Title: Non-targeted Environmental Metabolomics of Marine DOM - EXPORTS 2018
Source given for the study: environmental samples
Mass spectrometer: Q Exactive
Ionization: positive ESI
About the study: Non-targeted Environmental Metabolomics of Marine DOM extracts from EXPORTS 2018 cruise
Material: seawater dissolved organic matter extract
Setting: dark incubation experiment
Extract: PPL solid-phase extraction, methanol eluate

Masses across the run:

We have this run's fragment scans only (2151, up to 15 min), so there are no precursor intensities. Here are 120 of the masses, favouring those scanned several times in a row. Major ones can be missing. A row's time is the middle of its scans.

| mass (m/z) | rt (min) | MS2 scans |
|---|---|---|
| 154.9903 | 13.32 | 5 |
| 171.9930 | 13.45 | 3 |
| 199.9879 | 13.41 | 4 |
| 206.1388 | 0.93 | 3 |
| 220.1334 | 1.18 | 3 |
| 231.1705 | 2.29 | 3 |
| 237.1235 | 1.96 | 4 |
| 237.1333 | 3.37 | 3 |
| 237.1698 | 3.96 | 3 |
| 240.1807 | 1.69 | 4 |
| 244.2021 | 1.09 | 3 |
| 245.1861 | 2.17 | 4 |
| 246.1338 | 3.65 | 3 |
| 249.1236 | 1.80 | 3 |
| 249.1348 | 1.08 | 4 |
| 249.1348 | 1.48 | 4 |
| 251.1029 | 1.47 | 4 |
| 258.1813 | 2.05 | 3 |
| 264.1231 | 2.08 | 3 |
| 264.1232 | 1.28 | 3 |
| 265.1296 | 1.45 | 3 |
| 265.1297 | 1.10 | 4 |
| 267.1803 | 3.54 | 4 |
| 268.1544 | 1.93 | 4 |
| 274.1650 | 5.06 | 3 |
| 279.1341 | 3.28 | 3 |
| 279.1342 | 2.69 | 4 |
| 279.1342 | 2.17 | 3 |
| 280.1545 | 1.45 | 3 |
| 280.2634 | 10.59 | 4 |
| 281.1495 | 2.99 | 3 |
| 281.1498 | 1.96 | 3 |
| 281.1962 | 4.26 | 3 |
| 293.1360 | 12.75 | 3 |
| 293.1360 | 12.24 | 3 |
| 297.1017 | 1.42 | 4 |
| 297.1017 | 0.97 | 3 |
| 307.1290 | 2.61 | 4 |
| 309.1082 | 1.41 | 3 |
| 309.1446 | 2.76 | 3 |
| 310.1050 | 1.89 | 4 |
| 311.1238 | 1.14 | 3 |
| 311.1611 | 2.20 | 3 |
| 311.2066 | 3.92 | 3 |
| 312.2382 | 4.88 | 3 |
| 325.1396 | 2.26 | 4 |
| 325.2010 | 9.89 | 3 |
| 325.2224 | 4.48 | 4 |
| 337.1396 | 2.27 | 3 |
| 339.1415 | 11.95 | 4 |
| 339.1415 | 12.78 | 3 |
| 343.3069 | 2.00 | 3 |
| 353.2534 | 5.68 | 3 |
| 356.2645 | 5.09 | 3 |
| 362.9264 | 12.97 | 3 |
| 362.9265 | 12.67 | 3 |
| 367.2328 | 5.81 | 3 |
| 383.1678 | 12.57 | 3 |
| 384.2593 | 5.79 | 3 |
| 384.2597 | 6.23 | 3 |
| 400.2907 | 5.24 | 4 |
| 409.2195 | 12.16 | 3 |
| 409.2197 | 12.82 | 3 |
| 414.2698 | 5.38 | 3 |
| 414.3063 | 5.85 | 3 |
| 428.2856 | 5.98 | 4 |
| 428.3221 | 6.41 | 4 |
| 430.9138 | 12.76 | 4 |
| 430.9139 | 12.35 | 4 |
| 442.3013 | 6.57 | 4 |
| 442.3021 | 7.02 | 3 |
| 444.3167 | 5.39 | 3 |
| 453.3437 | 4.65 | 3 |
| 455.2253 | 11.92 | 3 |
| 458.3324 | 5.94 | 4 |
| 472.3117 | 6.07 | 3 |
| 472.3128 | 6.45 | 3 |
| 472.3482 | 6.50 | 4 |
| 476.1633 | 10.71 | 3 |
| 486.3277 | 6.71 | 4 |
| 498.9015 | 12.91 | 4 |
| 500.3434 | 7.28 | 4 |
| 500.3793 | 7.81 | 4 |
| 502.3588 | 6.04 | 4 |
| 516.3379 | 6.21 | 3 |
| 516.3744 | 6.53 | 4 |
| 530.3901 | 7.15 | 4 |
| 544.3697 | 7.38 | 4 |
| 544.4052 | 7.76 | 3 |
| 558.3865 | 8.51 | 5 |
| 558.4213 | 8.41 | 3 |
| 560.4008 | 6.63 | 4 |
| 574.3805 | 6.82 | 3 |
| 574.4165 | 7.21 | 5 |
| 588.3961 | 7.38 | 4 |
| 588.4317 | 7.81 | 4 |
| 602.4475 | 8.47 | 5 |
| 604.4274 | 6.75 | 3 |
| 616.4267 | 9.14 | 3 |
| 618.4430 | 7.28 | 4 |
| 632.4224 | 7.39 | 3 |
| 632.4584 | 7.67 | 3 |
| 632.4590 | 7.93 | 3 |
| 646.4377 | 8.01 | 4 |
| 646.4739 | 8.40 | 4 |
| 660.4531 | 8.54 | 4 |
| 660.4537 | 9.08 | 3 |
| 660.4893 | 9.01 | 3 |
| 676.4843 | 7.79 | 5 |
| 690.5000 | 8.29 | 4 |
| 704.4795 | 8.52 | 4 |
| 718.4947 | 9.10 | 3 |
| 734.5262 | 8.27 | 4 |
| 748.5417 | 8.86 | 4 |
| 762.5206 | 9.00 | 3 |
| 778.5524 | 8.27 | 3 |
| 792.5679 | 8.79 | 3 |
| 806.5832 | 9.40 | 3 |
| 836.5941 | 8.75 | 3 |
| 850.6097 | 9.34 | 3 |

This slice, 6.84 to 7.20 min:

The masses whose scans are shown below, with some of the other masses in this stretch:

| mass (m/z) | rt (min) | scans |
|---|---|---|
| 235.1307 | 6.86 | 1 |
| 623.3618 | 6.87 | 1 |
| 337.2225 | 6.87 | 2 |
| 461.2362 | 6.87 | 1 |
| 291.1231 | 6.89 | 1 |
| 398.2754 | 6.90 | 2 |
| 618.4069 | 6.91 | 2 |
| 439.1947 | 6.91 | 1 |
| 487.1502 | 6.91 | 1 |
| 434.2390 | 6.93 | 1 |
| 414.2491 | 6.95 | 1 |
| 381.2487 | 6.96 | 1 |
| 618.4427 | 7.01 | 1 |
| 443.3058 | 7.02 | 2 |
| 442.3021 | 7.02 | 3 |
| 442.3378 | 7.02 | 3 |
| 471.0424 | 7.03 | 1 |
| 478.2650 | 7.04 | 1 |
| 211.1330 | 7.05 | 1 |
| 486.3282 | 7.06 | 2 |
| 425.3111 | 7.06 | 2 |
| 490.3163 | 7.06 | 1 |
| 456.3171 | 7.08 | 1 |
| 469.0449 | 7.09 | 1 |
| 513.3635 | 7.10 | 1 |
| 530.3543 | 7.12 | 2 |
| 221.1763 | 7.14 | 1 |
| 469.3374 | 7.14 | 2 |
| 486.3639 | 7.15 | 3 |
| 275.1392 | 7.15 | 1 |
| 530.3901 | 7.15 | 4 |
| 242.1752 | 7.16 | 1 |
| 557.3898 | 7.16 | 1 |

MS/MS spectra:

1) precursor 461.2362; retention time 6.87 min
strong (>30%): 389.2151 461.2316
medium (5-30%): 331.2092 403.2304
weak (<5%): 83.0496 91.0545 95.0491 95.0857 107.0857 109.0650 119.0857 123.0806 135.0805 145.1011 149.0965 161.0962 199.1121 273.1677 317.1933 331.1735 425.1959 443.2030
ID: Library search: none. Formula candidates: C26H37O5S+ 0.41.

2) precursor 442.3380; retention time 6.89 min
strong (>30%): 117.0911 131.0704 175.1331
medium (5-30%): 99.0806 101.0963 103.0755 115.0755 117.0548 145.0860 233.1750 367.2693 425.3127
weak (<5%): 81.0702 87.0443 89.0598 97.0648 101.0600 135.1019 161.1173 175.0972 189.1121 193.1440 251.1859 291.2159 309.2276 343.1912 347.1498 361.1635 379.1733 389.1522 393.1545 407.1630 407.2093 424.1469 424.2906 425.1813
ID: Likely PPG (7), CC(O)COC(C)COC(C)COC(C)COC(C)COC(C)COC(C)CO (C21H44O8, [M+NH4]+). Class: Organooxygen compounds.
Structure candidates for C21H44O8 [M+NH4]+, most likely first:
  PPG (7), CC(O)COC(C)COC(C)COC(C)COC(C)COC(C)COC(C)CO (72%)
  CC(O)COCC(C)OCC(C)OCC(C)OCC(C)OCC(C)OCC(C)O (4%)
  not listed (24%)
Annotated peaks:
  99.0806 C6H11O+
  101.0963 C6H13O+
  103.0755 C5H11O2+ (piece *C(C)OCC(C)O)
  115.0755 C6H11O2+
  117.0548 C5H9O3+
  117.0911 C6H13O2+
  131.0704 C6H11O3+
  145.0860 C7H13O3+
  175.1331 C9H19O3+
  233.1750 C12H25O4+
  251.1859 C12H27O5+
  367.2693 C18H39O7+ (loss of C3H9NO)

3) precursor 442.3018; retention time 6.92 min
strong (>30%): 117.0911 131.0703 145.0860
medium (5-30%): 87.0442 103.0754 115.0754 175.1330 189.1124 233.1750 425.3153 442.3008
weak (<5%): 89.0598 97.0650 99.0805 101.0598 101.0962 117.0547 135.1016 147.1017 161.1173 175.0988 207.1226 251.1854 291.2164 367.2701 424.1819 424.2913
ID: Ion C20H44NO9+, likely [M+NH4]+ of C20H40O9; structure open. This scan alone may not settle the call.
Annotated peaks:
  87.0442 C4H7O2+
  101.0962 C6H13O+
  103.0754 C5H11O2+
  115.0754 C6H11O2+
  117.0911 C6H13O2+
  131.0703 C6H11O3+
  145.0860 C7H13O3+
  175.1330 C9H19O3+
  189.1124 C9H17O4+
  233.1750 C12H25O4+
  442.3008 C20H44NO9+ precursor

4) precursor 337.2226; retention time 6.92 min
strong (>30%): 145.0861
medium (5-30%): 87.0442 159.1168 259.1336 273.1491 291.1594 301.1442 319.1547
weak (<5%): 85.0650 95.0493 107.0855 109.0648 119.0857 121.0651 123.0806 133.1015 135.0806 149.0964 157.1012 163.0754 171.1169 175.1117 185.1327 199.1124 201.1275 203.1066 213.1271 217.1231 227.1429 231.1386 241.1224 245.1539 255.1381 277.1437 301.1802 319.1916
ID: Ion formula probably C16H33O7+. This ion alone may not settle the call.
Annotated peaks:
  87.0442 C4H7O2+
  107.0855 C8H11+
  119.0857 C9H11+
  145.0861 C7H13O3+
  159.1168 C12H15+
  171.1169 C13H15+

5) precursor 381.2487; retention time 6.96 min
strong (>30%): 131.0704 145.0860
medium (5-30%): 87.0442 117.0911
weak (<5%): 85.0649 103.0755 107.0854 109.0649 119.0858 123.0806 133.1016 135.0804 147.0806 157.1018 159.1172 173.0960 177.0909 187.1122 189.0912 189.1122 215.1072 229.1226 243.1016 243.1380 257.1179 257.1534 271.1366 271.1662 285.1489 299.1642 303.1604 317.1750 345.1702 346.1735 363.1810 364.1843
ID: Ion formula probably C18H37O8+.
Annotated peaks:
  87.0442 C4H7O2+
  117.0911 C6H13O2+
  131.0704 C6H11O3+
  145.0860 C7H13O3+

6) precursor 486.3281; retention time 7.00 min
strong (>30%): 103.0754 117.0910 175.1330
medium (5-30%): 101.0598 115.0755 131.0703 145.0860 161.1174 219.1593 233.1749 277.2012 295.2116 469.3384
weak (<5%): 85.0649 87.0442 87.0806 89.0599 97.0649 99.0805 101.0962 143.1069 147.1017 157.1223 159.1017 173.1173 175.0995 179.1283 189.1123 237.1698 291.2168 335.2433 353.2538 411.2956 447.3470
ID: Ion C22H48NO10+, likely [M+NH4]+ of C22H44O10; structure open.
Annotated peaks:
  99.0805 C6H11O+
  101.0598 C5H9O2+
  101.0962 C6H13O+
  103.0754 C5H11O2+
  115.0755 C6H11O2+
  117.0910 C6H13O2+
  131.0703 C6H11O3+
  145.0860 C7H13O3+
  161.1174 C8H17O3+
  175.1330 C9H19O3+
  219.1593 C11H23O4+
  233.1749 C12H25O4+
  277.2012 C14H29O5+
  295.2116 C14H31O6+

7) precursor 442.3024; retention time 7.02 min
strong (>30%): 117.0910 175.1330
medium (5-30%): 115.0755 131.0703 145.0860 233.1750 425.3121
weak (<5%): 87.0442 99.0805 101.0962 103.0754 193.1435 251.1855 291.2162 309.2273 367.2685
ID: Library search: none. No confident formula. Small ions: 145.0860 C7H13O3+, 131.0703 C6H11O3+, 117.0910 C6H13O2+, 115.0755 C6H11O2+.

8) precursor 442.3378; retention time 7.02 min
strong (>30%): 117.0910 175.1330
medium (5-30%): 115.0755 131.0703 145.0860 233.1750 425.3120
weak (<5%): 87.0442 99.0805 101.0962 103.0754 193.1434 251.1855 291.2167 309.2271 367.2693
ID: Likely PPG (7), CC(O)COC(C)COC(C)COC(C)COC(C)COC(C)COC(C)CO (C21H44O8, [M+NH4]+). Class: Organooxygen compounds.
Structure candidates for C21H44O8 [M+NH4]+, most likely first:
  PPG (7), CC(O)COC(C)COC(C)COC(C)COC(C)COC(C)COC(C)CO (75%)
  CC(O)COCC(C)OCC(C)OCC(C)OCC(C)OCC(C)OCC(C)O (4%)
  not listed (21%)
Annotated peaks:
  99.0805 C6H11O+
  115.0755 C6H11O2+
  117.0910 C6H13O2+
  131.0703 C6H11O3+
  145.0860 C7H13O3+
  175.1330 C9H19O3+
  233.1750 C12H25O4+
  251.1855 C12H27O5+
  425.3120 C21H45O8+ (loss of NH3)

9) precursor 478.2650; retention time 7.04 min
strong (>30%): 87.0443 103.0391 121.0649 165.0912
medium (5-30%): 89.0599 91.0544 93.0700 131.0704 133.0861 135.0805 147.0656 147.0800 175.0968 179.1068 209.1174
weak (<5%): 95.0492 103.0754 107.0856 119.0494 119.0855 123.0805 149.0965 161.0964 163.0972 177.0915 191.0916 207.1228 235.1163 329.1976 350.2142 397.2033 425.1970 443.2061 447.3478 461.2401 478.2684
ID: [M+NH4]+ of C22H36O10; best candidate, uncertain: O=C(O)COCCOCCOCCOCCOCCOCCOCCOc1ccccc1.
Structure candidates for C22H36O10 [M+NH4]+, most likely first:
  O=C(O)COCCOCCOCCOCCOCCOCCOCCOc1ccccc1 (53%)
  not listed (47%)
Annotated peaks:
  87.0443 C4H7O2+
  89.0599 C4H9O2+
  91.0544 C7H7+
  93.0700 C7H9+
  95.0492 C6H7O+
  103.0391 C4H7O3+
  121.0649 C8H9O+
  131.0704 C6H11O3+
  133.0861 C6H13O3+
  135.0805 C9H11O+
  147.0656 C6H11O4+
  147.0800 C10H11O+
  149.0965 C10H13O+
  165.0912 C10H13O2+
  175.0968 C8H15O4+
  179.1068 C11H15O2+
  209.1174 C12H17O3+
  478.2684 C22H40NO10+ precursor

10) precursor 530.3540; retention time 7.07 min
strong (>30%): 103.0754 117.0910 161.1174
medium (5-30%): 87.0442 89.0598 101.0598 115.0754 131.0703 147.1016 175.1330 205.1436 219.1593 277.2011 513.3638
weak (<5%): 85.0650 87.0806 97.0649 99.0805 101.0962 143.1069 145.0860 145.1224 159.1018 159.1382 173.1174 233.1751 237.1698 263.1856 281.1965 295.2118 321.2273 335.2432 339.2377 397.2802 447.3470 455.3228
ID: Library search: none. Formula candidates: C24H52NO11+ 0.36. Small ions: 161.1174 C8H17O3+, 147.1016 C7H15O3+, 131.0703 C6H11O3+, 117.0910 C6H13O2+, 115.0754 C6H11O2+, 103.0754 C5H11O2+, 101.0598 C5H9O2+, 89.0598 C4H9O2+, 87.0442 C4H7O2+. Commonly read as 89.0598 (polyethylene glycol unit), though other structures fit.

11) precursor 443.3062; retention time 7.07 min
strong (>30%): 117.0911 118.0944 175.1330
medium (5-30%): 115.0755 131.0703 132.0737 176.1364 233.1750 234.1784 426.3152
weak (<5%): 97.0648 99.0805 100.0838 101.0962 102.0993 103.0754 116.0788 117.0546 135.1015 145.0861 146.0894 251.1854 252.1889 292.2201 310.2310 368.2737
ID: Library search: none. No confident formula. Small ions: 131.0703 C6H11O3+, 117.0911 C6H13O2+, 115.0755 C6H11O2+.

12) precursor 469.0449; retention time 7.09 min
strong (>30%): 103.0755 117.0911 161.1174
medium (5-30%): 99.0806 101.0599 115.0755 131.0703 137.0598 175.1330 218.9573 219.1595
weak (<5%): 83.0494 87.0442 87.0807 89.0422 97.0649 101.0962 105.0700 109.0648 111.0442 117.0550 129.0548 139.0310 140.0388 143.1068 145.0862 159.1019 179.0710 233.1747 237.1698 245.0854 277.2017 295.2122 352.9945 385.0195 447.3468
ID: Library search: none. Formula candidates: C21H19Cl2O8+ 0.10. Small ions: 161.1174 C8H17O3+, 137.0598 C8H9O2+, 131.0703 C6H11O3+, 117.0911 C6H13O2+, 115.0755 C6H11O2+, 103.0755 C5H11O2+, 101.0599 C5H9O2+, 99.0806 C6H11O+.

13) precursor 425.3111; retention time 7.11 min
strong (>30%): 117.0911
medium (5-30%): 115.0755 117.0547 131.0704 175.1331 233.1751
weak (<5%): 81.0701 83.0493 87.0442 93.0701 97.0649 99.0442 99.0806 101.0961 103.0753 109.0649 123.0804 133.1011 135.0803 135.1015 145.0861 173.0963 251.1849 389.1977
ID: This mass peaks at the same time as that of scan 2, and together they fit one molecule, C21H44O8, as [M+NH4]+ there and [M+H]+ here. [M+H]+ of C21H44O8; best candidate, uncertain: PPG (7), CC(O)COC(C)COC(C)COC(C)COC(C)COC(C)COC(C)CO. Class: Organooxygen compounds.
Structure candidates for C21H44O8 [M+H]+, most likely first:
  PPG (7), CC(O)COC(C)COC(C)COC(C)COC(C)COC(C)COC(C)CO (67%)
  CC(O)COCC(C)OCC(C)OCC(C)OCC(C)OCC(C)OCC(C)O (7%)
  OCCCOCCCOCCCOCCCOCCCOCCCOCCCO (6%)
  not listed (20%)
Annotated peaks:
  99.0806 C6H11O+
  115.0755 C6H11O2+
  117.0547 C5H9O3+
  117.0911 C6H13O2+
  131.0704 C6H11O3+
  145.0861 C7H13O3+
  175.1331 C9H19O3+
  233.1751 C12H25O4+

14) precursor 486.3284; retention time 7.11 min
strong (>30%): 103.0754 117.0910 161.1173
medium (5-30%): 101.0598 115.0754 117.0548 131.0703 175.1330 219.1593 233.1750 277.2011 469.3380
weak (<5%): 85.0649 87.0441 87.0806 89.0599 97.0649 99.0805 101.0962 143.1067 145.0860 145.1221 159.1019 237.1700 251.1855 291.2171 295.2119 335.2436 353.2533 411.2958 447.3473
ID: Ion C22H48NO10+, likely [M+NH4]+ of C22H44O10; structure open.
Annotated peaks:
  99.0805 C6H11O+
  101.0598 C5H9O2+
  101.0962 C6H13O+
  103.0754 C5H11O2+
  115.0754 C6H11O2+
  117.0548 C5H9O3+
  117.0910 C6H13O2+
  131.0703 C6H11O3+
  161.1173 C8H17O3+
  175.1330 C9H19O3+
  219.1593 C11H23O4+
  233.1750 C12H25O4+
  277.2011 C14H29O5+

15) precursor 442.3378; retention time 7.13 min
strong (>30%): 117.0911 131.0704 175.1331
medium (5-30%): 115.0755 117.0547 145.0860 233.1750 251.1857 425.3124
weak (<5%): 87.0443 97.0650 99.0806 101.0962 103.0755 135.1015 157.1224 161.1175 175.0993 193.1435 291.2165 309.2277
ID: [M+NH4]+ of C21H44O8; a weak lead is PPG (7), CC(O)COC(C)COC(C)COC(C)COC(C)COC(C)COC(C)CO or something close to it. Class: Organooxygen compounds.
Structure candidates for C21H44O8 [M+NH4]+, most likely first:
  PPG (7), CC(O)COC(C)COC(C)COC(C)COC(C)COC(C)COC(C)CO (41%)
  OCCCOCCCOCCCOCCCOCCCOCCCOCCCO (16%)
  not listed (43%)
Annotated peaks:
  99.0806 C6H11O+
  103.0755 C5H11O2+
  115.0755 C6H11O2+
  117.0547 C5H9O3+
  117.0911 C6H13O2+
  131.0704 C6H11O3+
  145.0860 C7H13O3+
  175.1331 C9H19O3+
  233.1750 C12H25O4+
  251.1857 C12H27O5+
  425.3124 C21H45O8+ (loss of NH3)

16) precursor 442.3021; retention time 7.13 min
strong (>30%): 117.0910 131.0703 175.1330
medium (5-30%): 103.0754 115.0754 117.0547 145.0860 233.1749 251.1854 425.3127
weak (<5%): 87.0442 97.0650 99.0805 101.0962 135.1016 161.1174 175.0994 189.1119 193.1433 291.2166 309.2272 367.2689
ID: Ion C20H44NO9+, likely [M+NH4]+ of C20H40O9; structure open. This scan alone may not settle the call.
Annotated peaks:
  99.0805 C6H11O+
  101.0962 C6H13O+
  103.0754 C5H11O2+
  115.0754 C6H11O2+
  117.0547 C5H9O3+
  117.0910 C6H13O2+
  131.0703 C6H11O3+
  145.0860 C7H13O3+
  175.1330 C9H19O3+
  233.1749 C12H25O4+
  251.1854 C12H27O5+

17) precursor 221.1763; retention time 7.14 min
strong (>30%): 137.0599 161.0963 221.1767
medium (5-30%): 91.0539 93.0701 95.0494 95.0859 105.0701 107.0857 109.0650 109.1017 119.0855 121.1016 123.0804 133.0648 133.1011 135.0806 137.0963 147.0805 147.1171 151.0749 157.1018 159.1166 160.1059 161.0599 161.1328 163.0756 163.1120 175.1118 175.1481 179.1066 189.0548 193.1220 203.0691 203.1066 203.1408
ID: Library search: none. No confident formula. Small ions: 163.1120 C11H15O+, 161.1328 C12H17+, 147.1171 C11H15+.

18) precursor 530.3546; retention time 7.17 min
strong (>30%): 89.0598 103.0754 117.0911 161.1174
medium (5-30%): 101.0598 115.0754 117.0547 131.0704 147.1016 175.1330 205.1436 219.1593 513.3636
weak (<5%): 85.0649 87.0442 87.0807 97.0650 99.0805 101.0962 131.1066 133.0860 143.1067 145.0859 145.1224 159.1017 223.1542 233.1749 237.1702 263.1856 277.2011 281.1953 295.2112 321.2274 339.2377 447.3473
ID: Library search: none. No confident formula. Small ions: 161.1174 C8H17O3+, 147.1016 C7H15O3+, 131.0704 C6H11O3+, 117.0911 C6H13O2+, 117.0547 C5H9O3+, 115.0754 C6H11O2+, 103.0754 C5H11O2+, 101.0598 C5H9O2+, 89.0598 C4H9O2+. Commonly read as 89.0598 (polyethylene glycol unit), though other structures fit.

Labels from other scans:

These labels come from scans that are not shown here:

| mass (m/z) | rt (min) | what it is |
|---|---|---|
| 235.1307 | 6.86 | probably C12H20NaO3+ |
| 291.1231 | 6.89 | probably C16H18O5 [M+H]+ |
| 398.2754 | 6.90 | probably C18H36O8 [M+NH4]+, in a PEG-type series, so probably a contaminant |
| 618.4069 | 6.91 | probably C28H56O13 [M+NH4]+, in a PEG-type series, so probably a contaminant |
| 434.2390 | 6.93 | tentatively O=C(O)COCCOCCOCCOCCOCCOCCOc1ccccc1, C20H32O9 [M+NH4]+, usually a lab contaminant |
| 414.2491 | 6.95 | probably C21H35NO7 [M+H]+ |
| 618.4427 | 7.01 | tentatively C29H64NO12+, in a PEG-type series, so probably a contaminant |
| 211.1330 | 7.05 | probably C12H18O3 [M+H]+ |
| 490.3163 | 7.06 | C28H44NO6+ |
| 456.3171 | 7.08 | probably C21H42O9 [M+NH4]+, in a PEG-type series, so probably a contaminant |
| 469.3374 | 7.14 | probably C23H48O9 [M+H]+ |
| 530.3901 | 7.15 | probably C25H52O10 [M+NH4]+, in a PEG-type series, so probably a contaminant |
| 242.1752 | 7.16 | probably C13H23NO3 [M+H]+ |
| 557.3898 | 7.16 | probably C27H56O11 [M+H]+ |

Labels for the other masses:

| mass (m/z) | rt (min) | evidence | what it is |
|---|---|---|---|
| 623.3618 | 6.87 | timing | probably [M+Na]+ of the molecule that gives 618.4069 (C28H56O13), in a PEG-type series, so probably a contaminant |
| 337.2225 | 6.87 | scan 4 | tentatively C16H33O7+ |
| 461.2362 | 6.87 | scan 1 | unknown |
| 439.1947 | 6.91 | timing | probably [M+Na]+ of the molecule that gives 434.2390 (tentatively O=C(O)COCCOCCOCCOCCOCCOCCOc1ccccc1), usually a lab contaminant |
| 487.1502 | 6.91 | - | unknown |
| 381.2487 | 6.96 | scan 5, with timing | probably [M+H]+ of the molecule that gives 398.2754 (C18H36O8), in a PEG-type series, so probably a contaminant |
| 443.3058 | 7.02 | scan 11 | unknown |
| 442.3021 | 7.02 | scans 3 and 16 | probably C20H40O9 [M+NH4]+, in a PEG-type series, so probably a contaminant |
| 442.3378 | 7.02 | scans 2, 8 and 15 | likely PPG (7), C21H44O8 [M+NH4]+, usually a lab contaminant |
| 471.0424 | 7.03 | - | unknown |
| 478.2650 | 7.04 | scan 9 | tentatively O=C(O)COCCOCCOCCOCCOCCOCCOCCOc1ccccc1, C22H36O10 [M+NH4]+, usually a lab contaminant |
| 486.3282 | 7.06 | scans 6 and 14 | probably C22H44O10 [M+NH4]+, in a PEG-type series, so probably a contaminant |
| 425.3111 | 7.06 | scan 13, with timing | probably [M+H]+ of the molecule that gives 442.3378 (likely PPG (7)), usually a lab contaminant |
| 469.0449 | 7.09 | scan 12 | unknown |
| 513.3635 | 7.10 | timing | probably [M+H]+ of the molecule that gives 530.3901 (C25H52O10), in a PEG-type series, so probably a contaminant |
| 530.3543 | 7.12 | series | probably a PEG-type polymer or detergent, one of a series with steps of C2H4O |
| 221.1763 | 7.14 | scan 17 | unknown |
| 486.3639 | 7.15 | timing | probably [M+NH4]+ of the molecule that gives 469.3374 (C23H48O9) |
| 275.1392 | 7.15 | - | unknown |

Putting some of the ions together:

- At 6.90 min, 2 masses probably come from one molecule, C18H36O8, in a PEG-type series, so probably a contaminant: 398.2754 [M+NH4]+ and 381.2487 [M+H]+.
- At 6.91 min, 2 masses probably come from one molecule, C28H56O13, in a PEG-type series, so probably a contaminant: 618.4069 [M+NH4]+ and 623.3618 [M+Na]+.
- At 6.93 min, 2 masses probably come from one molecule, tentatively O=C(O)COCCOCCOCCOCCOCCOCCOc1ccccc1 (C20H32O9), usually a lab contaminant: 434.2390 [M+NH4]+ and 439.1947 [M+Na]+.
- At 7.02 min, 2 masses probably come from one molecule, likely PPG (7) (C21H44O8), usually a lab contaminant: 442.3378 [M+NH4]+ and 425.3111 [M+H]+.
- At 7.14 min, 2 masses probably come from one molecule, C23H48O9: 469.3374 [M+H]+ and 486.3639 [M+NH4]+.
- At 7.15 min, 2 masses probably come from one molecule, C25H52O10, in a PEG-type series, so probably a contaminant: 530.3901 [M+NH4]+ and 513.3635 [M+H]+.